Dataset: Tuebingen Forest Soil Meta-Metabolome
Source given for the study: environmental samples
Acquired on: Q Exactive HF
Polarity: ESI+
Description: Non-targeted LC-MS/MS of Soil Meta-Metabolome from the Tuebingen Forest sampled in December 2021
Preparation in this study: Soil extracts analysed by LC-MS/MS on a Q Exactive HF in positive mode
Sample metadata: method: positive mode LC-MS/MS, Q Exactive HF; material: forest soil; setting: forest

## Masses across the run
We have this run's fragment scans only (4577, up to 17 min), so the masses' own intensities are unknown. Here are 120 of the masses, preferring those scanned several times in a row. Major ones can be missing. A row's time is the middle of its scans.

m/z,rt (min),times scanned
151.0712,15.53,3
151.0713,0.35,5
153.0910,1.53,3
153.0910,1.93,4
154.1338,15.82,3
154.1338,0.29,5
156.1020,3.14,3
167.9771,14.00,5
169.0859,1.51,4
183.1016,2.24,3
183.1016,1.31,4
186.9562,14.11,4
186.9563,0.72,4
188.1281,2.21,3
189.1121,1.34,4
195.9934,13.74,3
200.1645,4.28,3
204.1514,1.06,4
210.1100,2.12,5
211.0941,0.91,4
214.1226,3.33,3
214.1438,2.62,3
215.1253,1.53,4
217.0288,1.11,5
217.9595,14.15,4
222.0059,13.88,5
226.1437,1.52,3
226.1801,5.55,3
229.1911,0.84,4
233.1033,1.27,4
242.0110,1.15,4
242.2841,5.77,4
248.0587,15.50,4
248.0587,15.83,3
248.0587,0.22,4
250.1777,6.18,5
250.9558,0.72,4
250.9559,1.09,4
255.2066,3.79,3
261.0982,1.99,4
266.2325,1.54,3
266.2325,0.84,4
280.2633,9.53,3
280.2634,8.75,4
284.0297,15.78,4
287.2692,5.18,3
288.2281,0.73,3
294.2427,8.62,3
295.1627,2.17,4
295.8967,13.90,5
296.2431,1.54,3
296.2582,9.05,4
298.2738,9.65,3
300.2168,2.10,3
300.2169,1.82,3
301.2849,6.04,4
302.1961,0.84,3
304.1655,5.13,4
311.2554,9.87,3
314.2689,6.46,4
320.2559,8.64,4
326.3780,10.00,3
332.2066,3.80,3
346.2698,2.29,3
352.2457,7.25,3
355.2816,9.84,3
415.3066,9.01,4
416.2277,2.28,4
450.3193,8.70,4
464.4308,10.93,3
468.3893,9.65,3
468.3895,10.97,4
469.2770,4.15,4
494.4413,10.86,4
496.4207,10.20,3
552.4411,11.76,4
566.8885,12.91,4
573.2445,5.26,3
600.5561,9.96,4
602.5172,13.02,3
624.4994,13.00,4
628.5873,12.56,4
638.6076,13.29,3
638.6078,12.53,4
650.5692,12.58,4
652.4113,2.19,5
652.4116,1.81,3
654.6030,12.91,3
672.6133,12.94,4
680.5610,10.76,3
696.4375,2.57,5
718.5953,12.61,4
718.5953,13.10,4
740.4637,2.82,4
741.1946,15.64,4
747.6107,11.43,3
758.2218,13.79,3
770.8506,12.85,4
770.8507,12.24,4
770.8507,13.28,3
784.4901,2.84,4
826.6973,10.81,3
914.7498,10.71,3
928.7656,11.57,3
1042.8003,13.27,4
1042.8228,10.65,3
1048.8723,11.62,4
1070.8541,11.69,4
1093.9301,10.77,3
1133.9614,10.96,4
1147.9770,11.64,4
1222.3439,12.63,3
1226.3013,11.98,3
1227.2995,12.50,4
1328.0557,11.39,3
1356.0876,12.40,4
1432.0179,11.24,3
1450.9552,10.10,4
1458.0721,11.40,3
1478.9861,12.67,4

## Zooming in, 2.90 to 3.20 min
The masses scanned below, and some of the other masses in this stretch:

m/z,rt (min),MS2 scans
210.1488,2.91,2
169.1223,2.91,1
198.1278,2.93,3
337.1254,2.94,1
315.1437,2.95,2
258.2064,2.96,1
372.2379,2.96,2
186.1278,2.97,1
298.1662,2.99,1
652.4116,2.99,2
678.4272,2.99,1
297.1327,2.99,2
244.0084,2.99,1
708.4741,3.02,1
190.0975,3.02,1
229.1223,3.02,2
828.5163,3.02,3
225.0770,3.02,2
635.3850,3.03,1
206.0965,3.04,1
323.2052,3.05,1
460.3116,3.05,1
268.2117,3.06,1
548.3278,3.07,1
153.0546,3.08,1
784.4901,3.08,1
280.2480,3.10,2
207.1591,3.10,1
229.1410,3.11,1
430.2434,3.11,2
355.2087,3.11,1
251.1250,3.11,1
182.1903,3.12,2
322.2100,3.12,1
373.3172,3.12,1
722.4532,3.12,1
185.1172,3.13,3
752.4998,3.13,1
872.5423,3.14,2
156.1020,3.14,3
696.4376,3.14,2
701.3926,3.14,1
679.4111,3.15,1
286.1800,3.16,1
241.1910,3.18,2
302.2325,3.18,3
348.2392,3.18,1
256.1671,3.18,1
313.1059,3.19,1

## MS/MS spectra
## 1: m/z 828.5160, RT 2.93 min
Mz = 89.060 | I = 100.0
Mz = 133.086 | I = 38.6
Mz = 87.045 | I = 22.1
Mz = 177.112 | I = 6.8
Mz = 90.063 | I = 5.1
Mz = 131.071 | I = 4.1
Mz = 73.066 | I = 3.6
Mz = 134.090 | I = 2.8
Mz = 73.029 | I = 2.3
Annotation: Likely OCCOCCOCCOCCOCCOCCOCCOCCOCCOCCOCCOCCOCCOCCOCCOCCOCCOCCO (C36H74O19, [M+NH4]+).
Possible structures for C36H74O19 [M+NH4]+ (probability):
- OCCOCCOCCOCCOCCOCCOCCOCCOCCOCCOCCOCCOCCOCCOCCOCCOCCOCCO 70%
- not listed 30%
Assigned peaks:
- 87.045: C4H7O2+
- 89.060: C4H9O2+
- 131.071: C6H11O3+
- 133.086: C6H13O3+

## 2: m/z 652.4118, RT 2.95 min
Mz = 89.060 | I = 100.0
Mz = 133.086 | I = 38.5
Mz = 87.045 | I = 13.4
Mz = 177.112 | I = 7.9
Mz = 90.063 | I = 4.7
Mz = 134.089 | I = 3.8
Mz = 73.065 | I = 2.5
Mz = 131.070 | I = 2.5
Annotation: [M+NH4]+ of C28H58O15. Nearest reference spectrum HO-PEG14-OH, OCCOCCOCCOCCOCCOCCOCCOCCOCCOCCOCCOCCOCCOCCO; the fit is partial, so an isomer is as likely.
Assigned peaks:
- 73.065: C4H9O+
- 87.045: C4H7O2+
- 89.060: C4H9O2+
- 131.070: C6H11O3+
- 133.086: C6H13O3+
- 177.112: C8H17O4+

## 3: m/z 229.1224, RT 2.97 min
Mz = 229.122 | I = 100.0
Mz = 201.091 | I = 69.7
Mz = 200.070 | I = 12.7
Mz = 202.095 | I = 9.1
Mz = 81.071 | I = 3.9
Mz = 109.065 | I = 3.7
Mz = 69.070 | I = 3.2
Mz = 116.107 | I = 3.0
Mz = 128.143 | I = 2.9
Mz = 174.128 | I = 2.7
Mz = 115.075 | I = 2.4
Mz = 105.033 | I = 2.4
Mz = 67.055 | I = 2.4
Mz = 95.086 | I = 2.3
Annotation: Ion formula probably C15H17O2+.
Assigned peaks:
- 69.070: C5H9+
- 81.071: C6H9+
- 109.065: C7H9O+
- 201.091: C13H13O2+ (loss of C2H4)
- 229.122: C15H17O2+ (precursor)

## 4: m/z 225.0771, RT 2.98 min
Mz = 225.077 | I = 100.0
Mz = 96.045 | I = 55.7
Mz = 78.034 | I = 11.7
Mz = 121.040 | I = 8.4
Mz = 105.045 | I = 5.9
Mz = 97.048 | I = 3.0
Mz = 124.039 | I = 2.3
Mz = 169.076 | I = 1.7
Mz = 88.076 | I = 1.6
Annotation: Ion formula C12H9N4O+; adduct and structure open.

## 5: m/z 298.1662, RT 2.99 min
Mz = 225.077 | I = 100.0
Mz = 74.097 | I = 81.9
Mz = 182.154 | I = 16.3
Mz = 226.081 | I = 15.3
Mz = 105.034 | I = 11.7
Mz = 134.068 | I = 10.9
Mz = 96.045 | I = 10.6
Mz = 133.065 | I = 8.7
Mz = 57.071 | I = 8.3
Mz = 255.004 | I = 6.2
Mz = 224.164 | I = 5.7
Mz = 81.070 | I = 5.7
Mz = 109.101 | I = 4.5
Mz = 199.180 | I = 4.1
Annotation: Small ions: 96.045 C5H6NO+, 81.070 C6H9+, 74.097 C4H12N+.

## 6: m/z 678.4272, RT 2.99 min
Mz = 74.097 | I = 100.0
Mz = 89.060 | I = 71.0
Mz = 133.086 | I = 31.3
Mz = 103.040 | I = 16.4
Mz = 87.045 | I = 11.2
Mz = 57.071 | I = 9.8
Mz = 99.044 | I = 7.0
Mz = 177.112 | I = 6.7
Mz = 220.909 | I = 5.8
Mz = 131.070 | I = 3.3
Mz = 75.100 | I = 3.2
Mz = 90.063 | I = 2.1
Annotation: Ion formula probably C30H64NO15+. Another ion of the same compound would help confirm this.
Assigned peaks:
- 57.071: C4H9+
- 74.097: C4H12N+
- 87.045: C4H7O2+
- 89.060: C4H9O2+
- 99.044: C5H7O2+
- 103.040: C4H7O3+
- 133.086: C6H13O3+
- 177.112: C8H17O4+

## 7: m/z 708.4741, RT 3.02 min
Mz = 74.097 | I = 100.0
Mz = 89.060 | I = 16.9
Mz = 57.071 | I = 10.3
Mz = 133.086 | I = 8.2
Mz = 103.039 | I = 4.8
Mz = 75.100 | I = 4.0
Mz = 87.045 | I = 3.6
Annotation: Small ions: 133.086 C6H13O3+, 89.060 C4H9O2+, 74.097 C4H12N+. Candidate ion formulas, none certain: C43H67NO5P+ 0.10.

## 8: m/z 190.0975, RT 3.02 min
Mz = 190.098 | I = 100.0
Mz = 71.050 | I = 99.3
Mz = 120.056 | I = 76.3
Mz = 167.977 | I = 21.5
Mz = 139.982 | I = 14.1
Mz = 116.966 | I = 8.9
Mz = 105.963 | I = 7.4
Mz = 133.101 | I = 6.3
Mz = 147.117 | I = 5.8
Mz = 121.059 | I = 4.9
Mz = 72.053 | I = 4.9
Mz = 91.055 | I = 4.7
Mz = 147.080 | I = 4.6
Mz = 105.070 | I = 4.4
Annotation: Likely formula C10H11N3O ([M+H]+, ion C10H12N3O+).
Assigned peaks:
- 71.050: C4H7O+
- 91.055: C7H7+ (loss of C3H5N3O)
- 105.070: C8H9+ (loss of C2H3N3O)
- 120.056: C6H6N3+ (loss of C4H6O)
- 190.098: C10H12N3O+ (precursor)

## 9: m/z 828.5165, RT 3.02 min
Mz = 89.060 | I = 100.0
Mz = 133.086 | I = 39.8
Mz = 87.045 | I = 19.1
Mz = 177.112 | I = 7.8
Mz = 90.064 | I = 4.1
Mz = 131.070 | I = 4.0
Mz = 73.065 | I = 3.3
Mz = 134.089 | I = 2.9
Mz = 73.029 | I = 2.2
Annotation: Likely OCCOCCOCCOCCOCCOCCOCCOCCOCCOCCOCCOCCOCCOCCOCCOCCOCCOCCO (C36H74O19, [M+NH4]+). Likely class: Organooxygen compounds.
Possible structures for C36H74O19 [M+NH4]+ (probability):
- OCCOCCOCCOCCOCCOCCOCCOCCOCCOCCOCCOCCOCCOCCOCCOCCOCCOCCO 70%
- not listed 30%
Assigned peaks:
- 87.045: C4H7O2+
- 89.060: C4H9O2+
- 133.086: C6H13O3+
- 177.112: C8H17O4+

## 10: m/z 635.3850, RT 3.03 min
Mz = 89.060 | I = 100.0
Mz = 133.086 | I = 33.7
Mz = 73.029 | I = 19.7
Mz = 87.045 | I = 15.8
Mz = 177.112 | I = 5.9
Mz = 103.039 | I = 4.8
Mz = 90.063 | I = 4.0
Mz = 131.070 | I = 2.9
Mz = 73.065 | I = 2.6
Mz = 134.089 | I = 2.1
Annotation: Appears at about the same time as scan 2, and together they fit one molecule, C28H58O15, as [M+NH4]+ there and [M+H]+ here. Likely HO-PEG14-OH, OCCOCCOCCOCCOCCOCCOCCOCCOCCOCCOCCOCCOCCOCCO (C28H58O15, [M+H]+). Likely class: Organooxygen compounds.
Possible structures for C28H58O15 [M+H]+ (probability):
- HO-PEG14-OH, OCCOCCOCCOCCOCCOCCOCCOCCOCCOCCOCCOCCOCCOCCO 82%
- not listed 18%
Assigned peaks:
- 73.029: C3H5O2+
- 87.045: C4H7O2+
- 89.060: C4H9O2+
- 103.039: C4H7O3+
- 133.086: C6H13O3+
- 177.112: C8H17O4+

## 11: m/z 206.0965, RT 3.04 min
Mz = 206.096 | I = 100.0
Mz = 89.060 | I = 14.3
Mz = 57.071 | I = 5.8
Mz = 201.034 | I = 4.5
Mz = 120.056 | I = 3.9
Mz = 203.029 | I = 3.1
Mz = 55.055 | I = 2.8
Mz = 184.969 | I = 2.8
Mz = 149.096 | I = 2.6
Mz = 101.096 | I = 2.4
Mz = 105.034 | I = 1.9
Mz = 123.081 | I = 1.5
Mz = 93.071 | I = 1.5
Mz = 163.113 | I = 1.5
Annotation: Small ions: 101.096 C6H13O+, 89.060 C4H9O2+.

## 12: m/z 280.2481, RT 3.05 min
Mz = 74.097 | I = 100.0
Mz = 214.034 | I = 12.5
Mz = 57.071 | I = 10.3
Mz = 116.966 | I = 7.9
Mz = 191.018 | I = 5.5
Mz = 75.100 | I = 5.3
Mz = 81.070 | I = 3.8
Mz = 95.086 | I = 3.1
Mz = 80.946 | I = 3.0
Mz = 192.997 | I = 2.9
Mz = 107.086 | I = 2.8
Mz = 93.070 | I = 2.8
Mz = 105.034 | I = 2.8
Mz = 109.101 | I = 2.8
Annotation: Ion formula probably C14H34NO4+.
Assigned peaks:
- 57.071: C4H9+
- 74.097: C4H12N+

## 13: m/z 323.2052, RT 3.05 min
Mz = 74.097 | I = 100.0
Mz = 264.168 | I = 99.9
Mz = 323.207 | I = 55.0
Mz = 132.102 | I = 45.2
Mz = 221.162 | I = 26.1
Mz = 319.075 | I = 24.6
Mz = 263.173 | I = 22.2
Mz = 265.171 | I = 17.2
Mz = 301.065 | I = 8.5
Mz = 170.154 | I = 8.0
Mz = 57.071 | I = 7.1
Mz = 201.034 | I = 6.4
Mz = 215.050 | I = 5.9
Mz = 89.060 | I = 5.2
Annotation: Small ions: 132.102 C6H14NO2+, 89.060 C4H9O2+, 74.097 C4H12N+.

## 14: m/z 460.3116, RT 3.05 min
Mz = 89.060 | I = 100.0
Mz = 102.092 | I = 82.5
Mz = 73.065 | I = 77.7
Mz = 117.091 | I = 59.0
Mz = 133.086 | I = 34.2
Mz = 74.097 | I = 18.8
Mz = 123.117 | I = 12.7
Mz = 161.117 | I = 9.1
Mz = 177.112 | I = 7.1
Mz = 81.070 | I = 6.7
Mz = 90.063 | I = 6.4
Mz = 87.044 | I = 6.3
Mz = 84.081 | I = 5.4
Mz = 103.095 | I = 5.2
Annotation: Ion formula C20H46NO10+; adduct and structure open.
Assigned peaks:
- 73.065: C4H9O+
- 81.070: C6H9+
- 87.044: C4H7O2+
- 89.060: C4H9O2+
- 117.091: C6H13O2+
- 123.117: C9H15+
- 133.086: C6H13O3+
- 161.117: C8H17O3+
- 177.112: C8H17O4+

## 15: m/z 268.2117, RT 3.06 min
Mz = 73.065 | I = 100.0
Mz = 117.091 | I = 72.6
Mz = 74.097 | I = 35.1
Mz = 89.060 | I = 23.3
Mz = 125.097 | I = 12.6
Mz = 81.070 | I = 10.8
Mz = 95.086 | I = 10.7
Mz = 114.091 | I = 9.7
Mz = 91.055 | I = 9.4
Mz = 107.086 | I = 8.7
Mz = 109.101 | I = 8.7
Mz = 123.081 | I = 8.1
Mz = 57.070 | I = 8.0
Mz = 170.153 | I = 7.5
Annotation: Small ions: 107.086 C8H11+, 95.086 C7H11+, 81.070 C6H9+, 74.097 C4H12N+, 57.070 C4H9+.

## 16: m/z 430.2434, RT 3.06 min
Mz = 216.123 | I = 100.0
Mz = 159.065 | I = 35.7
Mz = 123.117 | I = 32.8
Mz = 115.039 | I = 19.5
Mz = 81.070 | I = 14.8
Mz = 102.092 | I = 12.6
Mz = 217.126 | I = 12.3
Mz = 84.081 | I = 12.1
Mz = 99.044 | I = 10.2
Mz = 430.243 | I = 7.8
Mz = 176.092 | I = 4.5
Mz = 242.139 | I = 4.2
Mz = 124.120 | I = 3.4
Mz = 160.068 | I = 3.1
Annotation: Likely COC(=O)CCC(=O)OCCN1C(C)(C)CC(OC(=O)CCC(=O)OC)CC1(C)C (C21H35NO8, [M+H]+).
Possible structures for C21H35NO8 [M+H]+ (probability):
- COC(=O)CCC(=O)OCCN1C(C)(C)CC(OC(=O)CCC(=O)OC)CC1(C)C 78%
- not listed 22%
Assigned peaks:
- 81.070: C6H9+
- 84.081: C5H10N+ tetrahydropyridinium (piperidine type)
- 99.044: C5H7O2+
- 102.092: C5H12NO+
- 115.039: C5H7O3+
- 123.117: C9H15+
- 159.065: C7H11O4+
- 176.092: C7H14NO4+
- 216.123: C10H18NO4+
- 242.139: C12H20NO4+
- 430.243: C21H36NO8+ (precursor)

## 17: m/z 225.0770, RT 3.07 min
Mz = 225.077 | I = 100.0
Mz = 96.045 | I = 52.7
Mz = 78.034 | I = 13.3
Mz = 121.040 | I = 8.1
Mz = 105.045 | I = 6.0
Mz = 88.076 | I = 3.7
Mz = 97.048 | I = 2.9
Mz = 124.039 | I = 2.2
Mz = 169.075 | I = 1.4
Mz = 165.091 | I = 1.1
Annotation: Likely formula C12H8N4O ([M+H]+, ion C12H9N4O+).

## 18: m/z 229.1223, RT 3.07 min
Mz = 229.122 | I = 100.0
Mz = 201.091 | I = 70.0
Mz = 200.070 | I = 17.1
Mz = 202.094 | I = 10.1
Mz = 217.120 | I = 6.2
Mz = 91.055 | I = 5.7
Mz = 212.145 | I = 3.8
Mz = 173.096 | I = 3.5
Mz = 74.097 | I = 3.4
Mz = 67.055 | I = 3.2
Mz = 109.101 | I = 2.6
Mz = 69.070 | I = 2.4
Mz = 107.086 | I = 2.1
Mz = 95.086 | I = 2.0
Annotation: Ion formula probably C15H17O2+.
Assigned peaks:
- 67.055: C5H7+
- 91.055: C7H7+
- 173.096: C12H13O+ (loss of C3H4O)
- 201.091: C13H13O2+ (loss of C2H4)
- 229.122: C15H17O2+ (precursor)

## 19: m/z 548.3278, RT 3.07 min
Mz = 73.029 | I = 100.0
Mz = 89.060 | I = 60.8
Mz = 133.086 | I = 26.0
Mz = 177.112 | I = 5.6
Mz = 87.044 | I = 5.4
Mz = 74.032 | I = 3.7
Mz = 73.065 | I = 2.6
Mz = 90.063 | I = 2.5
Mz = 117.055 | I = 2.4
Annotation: Likely formula C23H46O13 ([M+NH4]+, ion C23H50NO13+).
Possible structures for C23H46O13 [M+NH4]+ (probability):
- O=COCCOCCOCCOCCOCCOCCOCCOCCOCCOCCOCCO (in silico) 20%
- not listed 80%
Assigned peaks:
- 73.029: C3H5O2+
- 87.044: C4H7O2+
- 89.060: C4H9O2+
- 133.086: C6H13O3+
- 177.112: C8H17O4+

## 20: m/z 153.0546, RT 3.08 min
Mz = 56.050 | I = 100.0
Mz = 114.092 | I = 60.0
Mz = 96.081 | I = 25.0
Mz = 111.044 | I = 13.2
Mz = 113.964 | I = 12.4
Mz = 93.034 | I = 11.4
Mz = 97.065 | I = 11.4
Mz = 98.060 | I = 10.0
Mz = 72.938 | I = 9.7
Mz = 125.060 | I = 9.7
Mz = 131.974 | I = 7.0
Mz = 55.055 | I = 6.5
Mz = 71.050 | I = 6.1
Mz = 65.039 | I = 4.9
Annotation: Ion formula C8H9O3+; adduct and structure open. This scan alone may not settle the call. Some main peaks are unassigned, so the spectrum may be mixed.

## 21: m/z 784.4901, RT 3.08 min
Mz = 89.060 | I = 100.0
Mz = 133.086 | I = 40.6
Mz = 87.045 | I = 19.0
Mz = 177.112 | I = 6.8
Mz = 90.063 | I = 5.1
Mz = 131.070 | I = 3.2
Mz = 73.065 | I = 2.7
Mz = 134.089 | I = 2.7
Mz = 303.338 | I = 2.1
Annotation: Likely HO-PEG17-OH, OCCOCCOCCOCCOCCOCCOCCOCCOCCOCCOCCOCCOCCOCCOCCOCCOCCO (C34H70O18, [M+NH4]+). Likely class: Organooxygen compounds.
Possible structures for C34H70O18 [M+NH4]+ (probability):
- HO-PEG17-OH, OCCOCCOCCOCCOCCOCCOCCOCCOCCOCCOCCOCCOCCOCCOCCOCCOCCO 87%
- not listed 13%
Assigned peaks:
- 87.045: C4H7O2+
- 89.060: C4H9O2+
- 133.086: C6H13O3+
- 177.112: C8H17O4+

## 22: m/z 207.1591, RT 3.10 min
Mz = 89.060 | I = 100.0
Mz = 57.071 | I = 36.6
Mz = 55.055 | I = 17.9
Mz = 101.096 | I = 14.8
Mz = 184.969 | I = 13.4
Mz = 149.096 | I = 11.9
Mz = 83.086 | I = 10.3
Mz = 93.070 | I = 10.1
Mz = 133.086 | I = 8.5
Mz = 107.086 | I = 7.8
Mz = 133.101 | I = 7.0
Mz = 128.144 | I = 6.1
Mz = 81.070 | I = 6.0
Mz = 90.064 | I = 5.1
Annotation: Likely Triethylene glycol monobutyl ether, CCCCOCCOCCOCCO (C10H22O4, [M+H]+).
Possible structures for C10H22O4 [M+H]+ (probability):
- Triethylene glycol monobutyl ether, CCCCOCCOCCOCCO 83%
- not listed 17%
Assigned peaks:
- 55.055: C4H7+
- 57.071: C4H9+
- 81.070: C6H9+
- 83.086: C6H11+
- 89.060: C4H9O2+
- 93.070: C7H9+
- 101.096: C6H13O+
- 107.086: C8H11+
- 133.086: C6H13O3+ (loss of C4H10O)

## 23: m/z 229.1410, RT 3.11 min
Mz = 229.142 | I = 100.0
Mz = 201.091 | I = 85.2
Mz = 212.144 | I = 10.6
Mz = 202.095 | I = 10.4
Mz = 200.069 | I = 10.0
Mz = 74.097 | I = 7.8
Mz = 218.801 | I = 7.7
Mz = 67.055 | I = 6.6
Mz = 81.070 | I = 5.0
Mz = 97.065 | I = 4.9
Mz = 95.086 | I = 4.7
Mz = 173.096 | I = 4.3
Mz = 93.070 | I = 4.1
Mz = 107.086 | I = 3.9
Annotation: Comes out with scan 22, and together they fit one molecule, C10H22O4, as [M+H]+ there and [M+Na]+ here. The ion is then C10H22NaO4+.

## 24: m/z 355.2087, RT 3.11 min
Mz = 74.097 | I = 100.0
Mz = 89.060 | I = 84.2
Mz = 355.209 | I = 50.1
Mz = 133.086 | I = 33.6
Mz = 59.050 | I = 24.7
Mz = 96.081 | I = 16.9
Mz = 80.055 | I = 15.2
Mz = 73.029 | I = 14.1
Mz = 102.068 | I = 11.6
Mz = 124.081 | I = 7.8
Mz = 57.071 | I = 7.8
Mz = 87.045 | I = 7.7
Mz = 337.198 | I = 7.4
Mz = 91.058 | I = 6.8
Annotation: Small ions: 133.086 C6H13O3+, 96.081 C6H10N+, 89.060 C4H9O2+, 87.045 C4H7O2+, 74.097 C4H12N+, 73.029 C3H5O2+.

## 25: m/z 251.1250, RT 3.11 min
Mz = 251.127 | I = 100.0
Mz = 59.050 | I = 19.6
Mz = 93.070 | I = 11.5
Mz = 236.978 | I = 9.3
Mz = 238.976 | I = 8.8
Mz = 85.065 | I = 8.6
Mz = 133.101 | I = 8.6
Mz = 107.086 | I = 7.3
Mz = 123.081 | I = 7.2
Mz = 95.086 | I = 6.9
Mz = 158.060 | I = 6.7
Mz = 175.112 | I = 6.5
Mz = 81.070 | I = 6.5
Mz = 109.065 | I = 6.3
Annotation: Likely formula C12H20O4 ([M+Na]+, ion C12H20NaO4+). Another ion of the same compound would help confirm this.
Assigned peaks:
- 59.050: C3H7O+
- 81.070: C6H9+
- 85.065: C5H9O+
- 93.070: C7H9+
- 95.086: C7H11+
- 107.086: C8H11+
- 109.065: C7H9O+
- 123.081: C8H11O+
- 133.101: C10H13+
- 175.112: C12H15O+
- 251.127: C12H20NaO4+ (precursor)

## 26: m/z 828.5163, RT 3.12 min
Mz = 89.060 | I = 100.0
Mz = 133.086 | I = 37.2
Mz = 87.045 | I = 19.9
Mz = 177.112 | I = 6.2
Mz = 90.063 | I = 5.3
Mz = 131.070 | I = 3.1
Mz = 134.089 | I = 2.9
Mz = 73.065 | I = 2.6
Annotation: Likely OCCOCCOCCOCCOCCOCCOCCOCCOCCOCCOCCOCCOCCOCCOCCOCCOCCOCCO (C36H74O19, [M+NH4]+). Likely class: Organooxygen compounds.
Possible structures for C36H74O19 [M+NH4]+ (probability):
- OCCOCCOCCOCCOCCOCCOCCOCCOCCOCCOCCOCCOCCOCCOCCOCCOCCOCCO 70%
- not listed 30%
Assigned peaks:
- 87.045: C4H7O2+
- 89.060: C4H9O2+
- 133.086: C6H13O3+
- 177.112: C8H17O4+

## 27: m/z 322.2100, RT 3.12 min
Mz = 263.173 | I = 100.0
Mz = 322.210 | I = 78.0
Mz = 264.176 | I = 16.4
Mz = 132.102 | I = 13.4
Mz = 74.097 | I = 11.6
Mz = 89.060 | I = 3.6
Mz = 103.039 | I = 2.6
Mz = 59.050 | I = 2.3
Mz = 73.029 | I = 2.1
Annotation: Small ions: 132.102 C6H14NO2+, 74.097 C4H12N+.

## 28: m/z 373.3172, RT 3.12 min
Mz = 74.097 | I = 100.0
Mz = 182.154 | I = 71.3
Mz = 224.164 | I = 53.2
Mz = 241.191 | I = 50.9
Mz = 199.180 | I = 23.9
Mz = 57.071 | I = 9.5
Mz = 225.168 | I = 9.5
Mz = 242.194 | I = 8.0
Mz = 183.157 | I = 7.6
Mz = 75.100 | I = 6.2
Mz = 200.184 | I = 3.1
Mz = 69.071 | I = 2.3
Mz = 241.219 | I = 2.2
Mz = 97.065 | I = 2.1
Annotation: Small ions: 74.097 C4H12N+, 57.071 C4H9+.

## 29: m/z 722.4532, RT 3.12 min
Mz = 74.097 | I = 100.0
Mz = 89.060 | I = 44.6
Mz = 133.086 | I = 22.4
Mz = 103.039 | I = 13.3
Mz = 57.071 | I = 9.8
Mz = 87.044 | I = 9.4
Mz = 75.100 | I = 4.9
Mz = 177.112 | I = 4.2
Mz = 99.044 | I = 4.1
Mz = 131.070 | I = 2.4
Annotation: Candidate ion formulas, none certain: C32H68NO16+ 0.71. If C32H68NO16+: fragments: 177.112 C8H17O4+, 133.086 C6H13O3+, 103.039 C4H7O3+, 99.044 C5H7O2+, 89.060 C4H9O2+, 87.044 C4H7O2+, 57.071 C4H9+.

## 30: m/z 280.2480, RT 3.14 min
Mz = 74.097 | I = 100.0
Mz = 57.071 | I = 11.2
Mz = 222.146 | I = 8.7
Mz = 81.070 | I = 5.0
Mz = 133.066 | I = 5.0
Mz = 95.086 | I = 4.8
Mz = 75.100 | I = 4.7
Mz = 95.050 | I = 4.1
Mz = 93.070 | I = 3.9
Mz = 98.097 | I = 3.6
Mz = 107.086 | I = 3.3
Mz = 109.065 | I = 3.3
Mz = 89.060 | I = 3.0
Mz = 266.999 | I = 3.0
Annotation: Ion formula probably C14H34NO4+.
Assigned peaks:
- 57.071: C4H9+
- 74.097: C4H12N+
- 81.070: C6H9+
- 95.050: C6H7O+
- 95.086: C7H11+

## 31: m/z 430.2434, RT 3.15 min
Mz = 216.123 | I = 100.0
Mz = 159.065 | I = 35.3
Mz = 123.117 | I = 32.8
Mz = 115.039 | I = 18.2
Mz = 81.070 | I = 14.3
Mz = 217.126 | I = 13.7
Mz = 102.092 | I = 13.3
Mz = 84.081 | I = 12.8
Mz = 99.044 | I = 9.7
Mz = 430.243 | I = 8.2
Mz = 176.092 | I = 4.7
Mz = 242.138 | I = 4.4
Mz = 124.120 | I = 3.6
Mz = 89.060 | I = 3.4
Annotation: Likely COC(=O)CCC(=O)OCCN1C(C)(C)CC(OC(=O)CCC(=O)OC)CC1(C)C (C21H35NO8, [M+H]+). Likely class: Carboxylic acids and derivatives.
Possible structures for C21H35NO8 [M+H]+ (probability):
- COC(=O)CCC(=O)OCCN1C(C)(C)CC(OC(=O)CCC(=O)OC)CC1(C)C 78%
- not listed 22%
Assigned peaks:
- 81.070: C6H9+
- 84.081: C5H10N+ tetrahydropyridinium (piperidine type)
- 99.044: C5H7O2+
- 102.092: C5H12NO+
- 115.039: C5H7O3+
- 123.117: C9H15+
- 159.065: C7H11O4+
- 176.092: C7H14NO4+
- 216.123: C10H18NO4+
- 430.243: C21H36NO8+ (precursor)

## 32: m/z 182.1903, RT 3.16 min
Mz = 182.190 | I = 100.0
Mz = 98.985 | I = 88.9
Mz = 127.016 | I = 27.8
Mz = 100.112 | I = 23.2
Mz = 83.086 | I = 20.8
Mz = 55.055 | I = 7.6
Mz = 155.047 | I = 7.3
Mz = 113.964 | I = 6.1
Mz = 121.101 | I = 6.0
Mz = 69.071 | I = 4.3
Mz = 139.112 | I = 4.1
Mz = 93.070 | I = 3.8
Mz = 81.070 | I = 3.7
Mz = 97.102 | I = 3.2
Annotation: Ion formula C12H24N+; adduct and structure open.

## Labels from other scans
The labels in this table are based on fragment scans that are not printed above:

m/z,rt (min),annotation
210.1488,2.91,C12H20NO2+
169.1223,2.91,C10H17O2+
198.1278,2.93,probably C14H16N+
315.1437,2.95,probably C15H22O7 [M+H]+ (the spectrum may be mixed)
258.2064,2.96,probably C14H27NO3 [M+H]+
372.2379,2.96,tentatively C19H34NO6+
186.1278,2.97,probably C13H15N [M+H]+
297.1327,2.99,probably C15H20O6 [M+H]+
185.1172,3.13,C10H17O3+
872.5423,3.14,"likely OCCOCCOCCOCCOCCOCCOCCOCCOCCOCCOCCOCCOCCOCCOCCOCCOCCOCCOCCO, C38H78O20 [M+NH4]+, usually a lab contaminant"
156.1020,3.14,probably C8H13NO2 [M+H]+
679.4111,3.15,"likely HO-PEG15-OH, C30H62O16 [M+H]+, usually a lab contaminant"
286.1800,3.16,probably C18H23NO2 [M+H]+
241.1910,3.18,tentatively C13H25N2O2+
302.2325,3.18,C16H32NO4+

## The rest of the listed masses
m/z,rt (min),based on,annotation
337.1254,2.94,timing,probably [M+Na]+ of the molecule that gives 315.1437 (C15H22O7)
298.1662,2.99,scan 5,not assigned
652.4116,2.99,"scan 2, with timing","probably [M+NH4]+ of the molecule that gives 635.3850 (likely HO-PEG14-OH), usually a lab contaminant"
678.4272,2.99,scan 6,tentatively C30H64NO15+
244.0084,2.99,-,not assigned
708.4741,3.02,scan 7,not assigned
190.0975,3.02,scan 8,probably C10H11N3O [M+H]+
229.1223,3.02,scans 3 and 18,tentatively C15H17O2+
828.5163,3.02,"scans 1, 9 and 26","likely OCCOCCOCCOCCOCCOCCOCCOCCOCCOCCOCCOCCOCCOCCOCCOCCOCCOCCO, C36H74O19 [M+NH4]+, usually a lab contaminant"
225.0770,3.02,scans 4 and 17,probably C12H8N4O [M+H]+
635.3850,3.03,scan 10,"likely HO-PEG14-OH, C28H58O15 [M+H]+, usually a lab contaminant"
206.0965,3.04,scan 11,not assigned
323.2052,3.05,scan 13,not assigned
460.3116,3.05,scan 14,C20H46NO10+
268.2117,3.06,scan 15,not assigned
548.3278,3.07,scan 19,probably C23H46O13 [M+NH4]+
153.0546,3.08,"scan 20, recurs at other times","probably C8H9O3+ (the spectrum may be mixed) (perhaps background, or a peak's tail)"
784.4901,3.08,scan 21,"likely HO-PEG17-OH, C34H70O18 [M+NH4]+, usually a lab contaminant"
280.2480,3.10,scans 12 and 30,tentatively C14H34NO4+
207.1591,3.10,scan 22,"likely Triethylene glycol monobutyl ether, C10H22O4 [M+H]+, usually a lab contaminant"
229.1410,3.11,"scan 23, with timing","probably [M+Na]+ of the molecule that gives 207.1591 (likely Triethylene glycol monobutyl ether), usually a lab contaminant"
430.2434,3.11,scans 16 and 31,"likely COC(=O)CCC(=O)OCCN1C(C)(C)CC(OC(=O)CCC(=O)OC)CC1(C)C, C21H35NO8 [M+H]+, usually a lab contaminant"
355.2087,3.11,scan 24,not assigned
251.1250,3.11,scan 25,probably C12H20O4 [M+Na]+
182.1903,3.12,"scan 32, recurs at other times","probably C12H24N+ (perhaps background, or a peak's tail)"
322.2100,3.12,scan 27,not assigned
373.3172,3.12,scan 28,not assigned
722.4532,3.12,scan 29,not assigned
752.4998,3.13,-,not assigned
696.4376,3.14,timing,"probably [M+NH4]+ of the molecule that gives 679.4111 (likely HO-PEG15-OH), usually a lab contaminant"
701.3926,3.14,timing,"probably [M+Na]+ of the molecule that gives 679.4111 (likely HO-PEG15-OH), usually a lab contaminant"
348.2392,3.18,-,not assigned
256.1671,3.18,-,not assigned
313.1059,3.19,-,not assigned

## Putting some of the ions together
- At 2.95 min, 2 masses probably come from one molecule, C15H22O7: 315.1437 [M+H]+ and 337.1254 [M+Na]+.
- At 3.03 min, 2 masses probably come from one molecule, likely HO-PEG14-OH (C28H58O15), usually a lab contaminant: 635.3850 [M+H]+ and 652.4116 [M+NH4]+.
- At 3.10 min, 2 masses probably come from one molecule, likely Triethylene glycol monobutyl ether (C10H22O4), usually a lab contaminant: 207.1591 [M+H]+ and 229.1410 [M+Na]+.
- At 3.15 min, 3 masses probably come from one molecule, likely HO-PEG15-OH (C30H62O16), usually a lab contaminant: 679.4111 [M+H]+, 701.3926 [M+Na]+ and 696.4376 [M+NH4]+.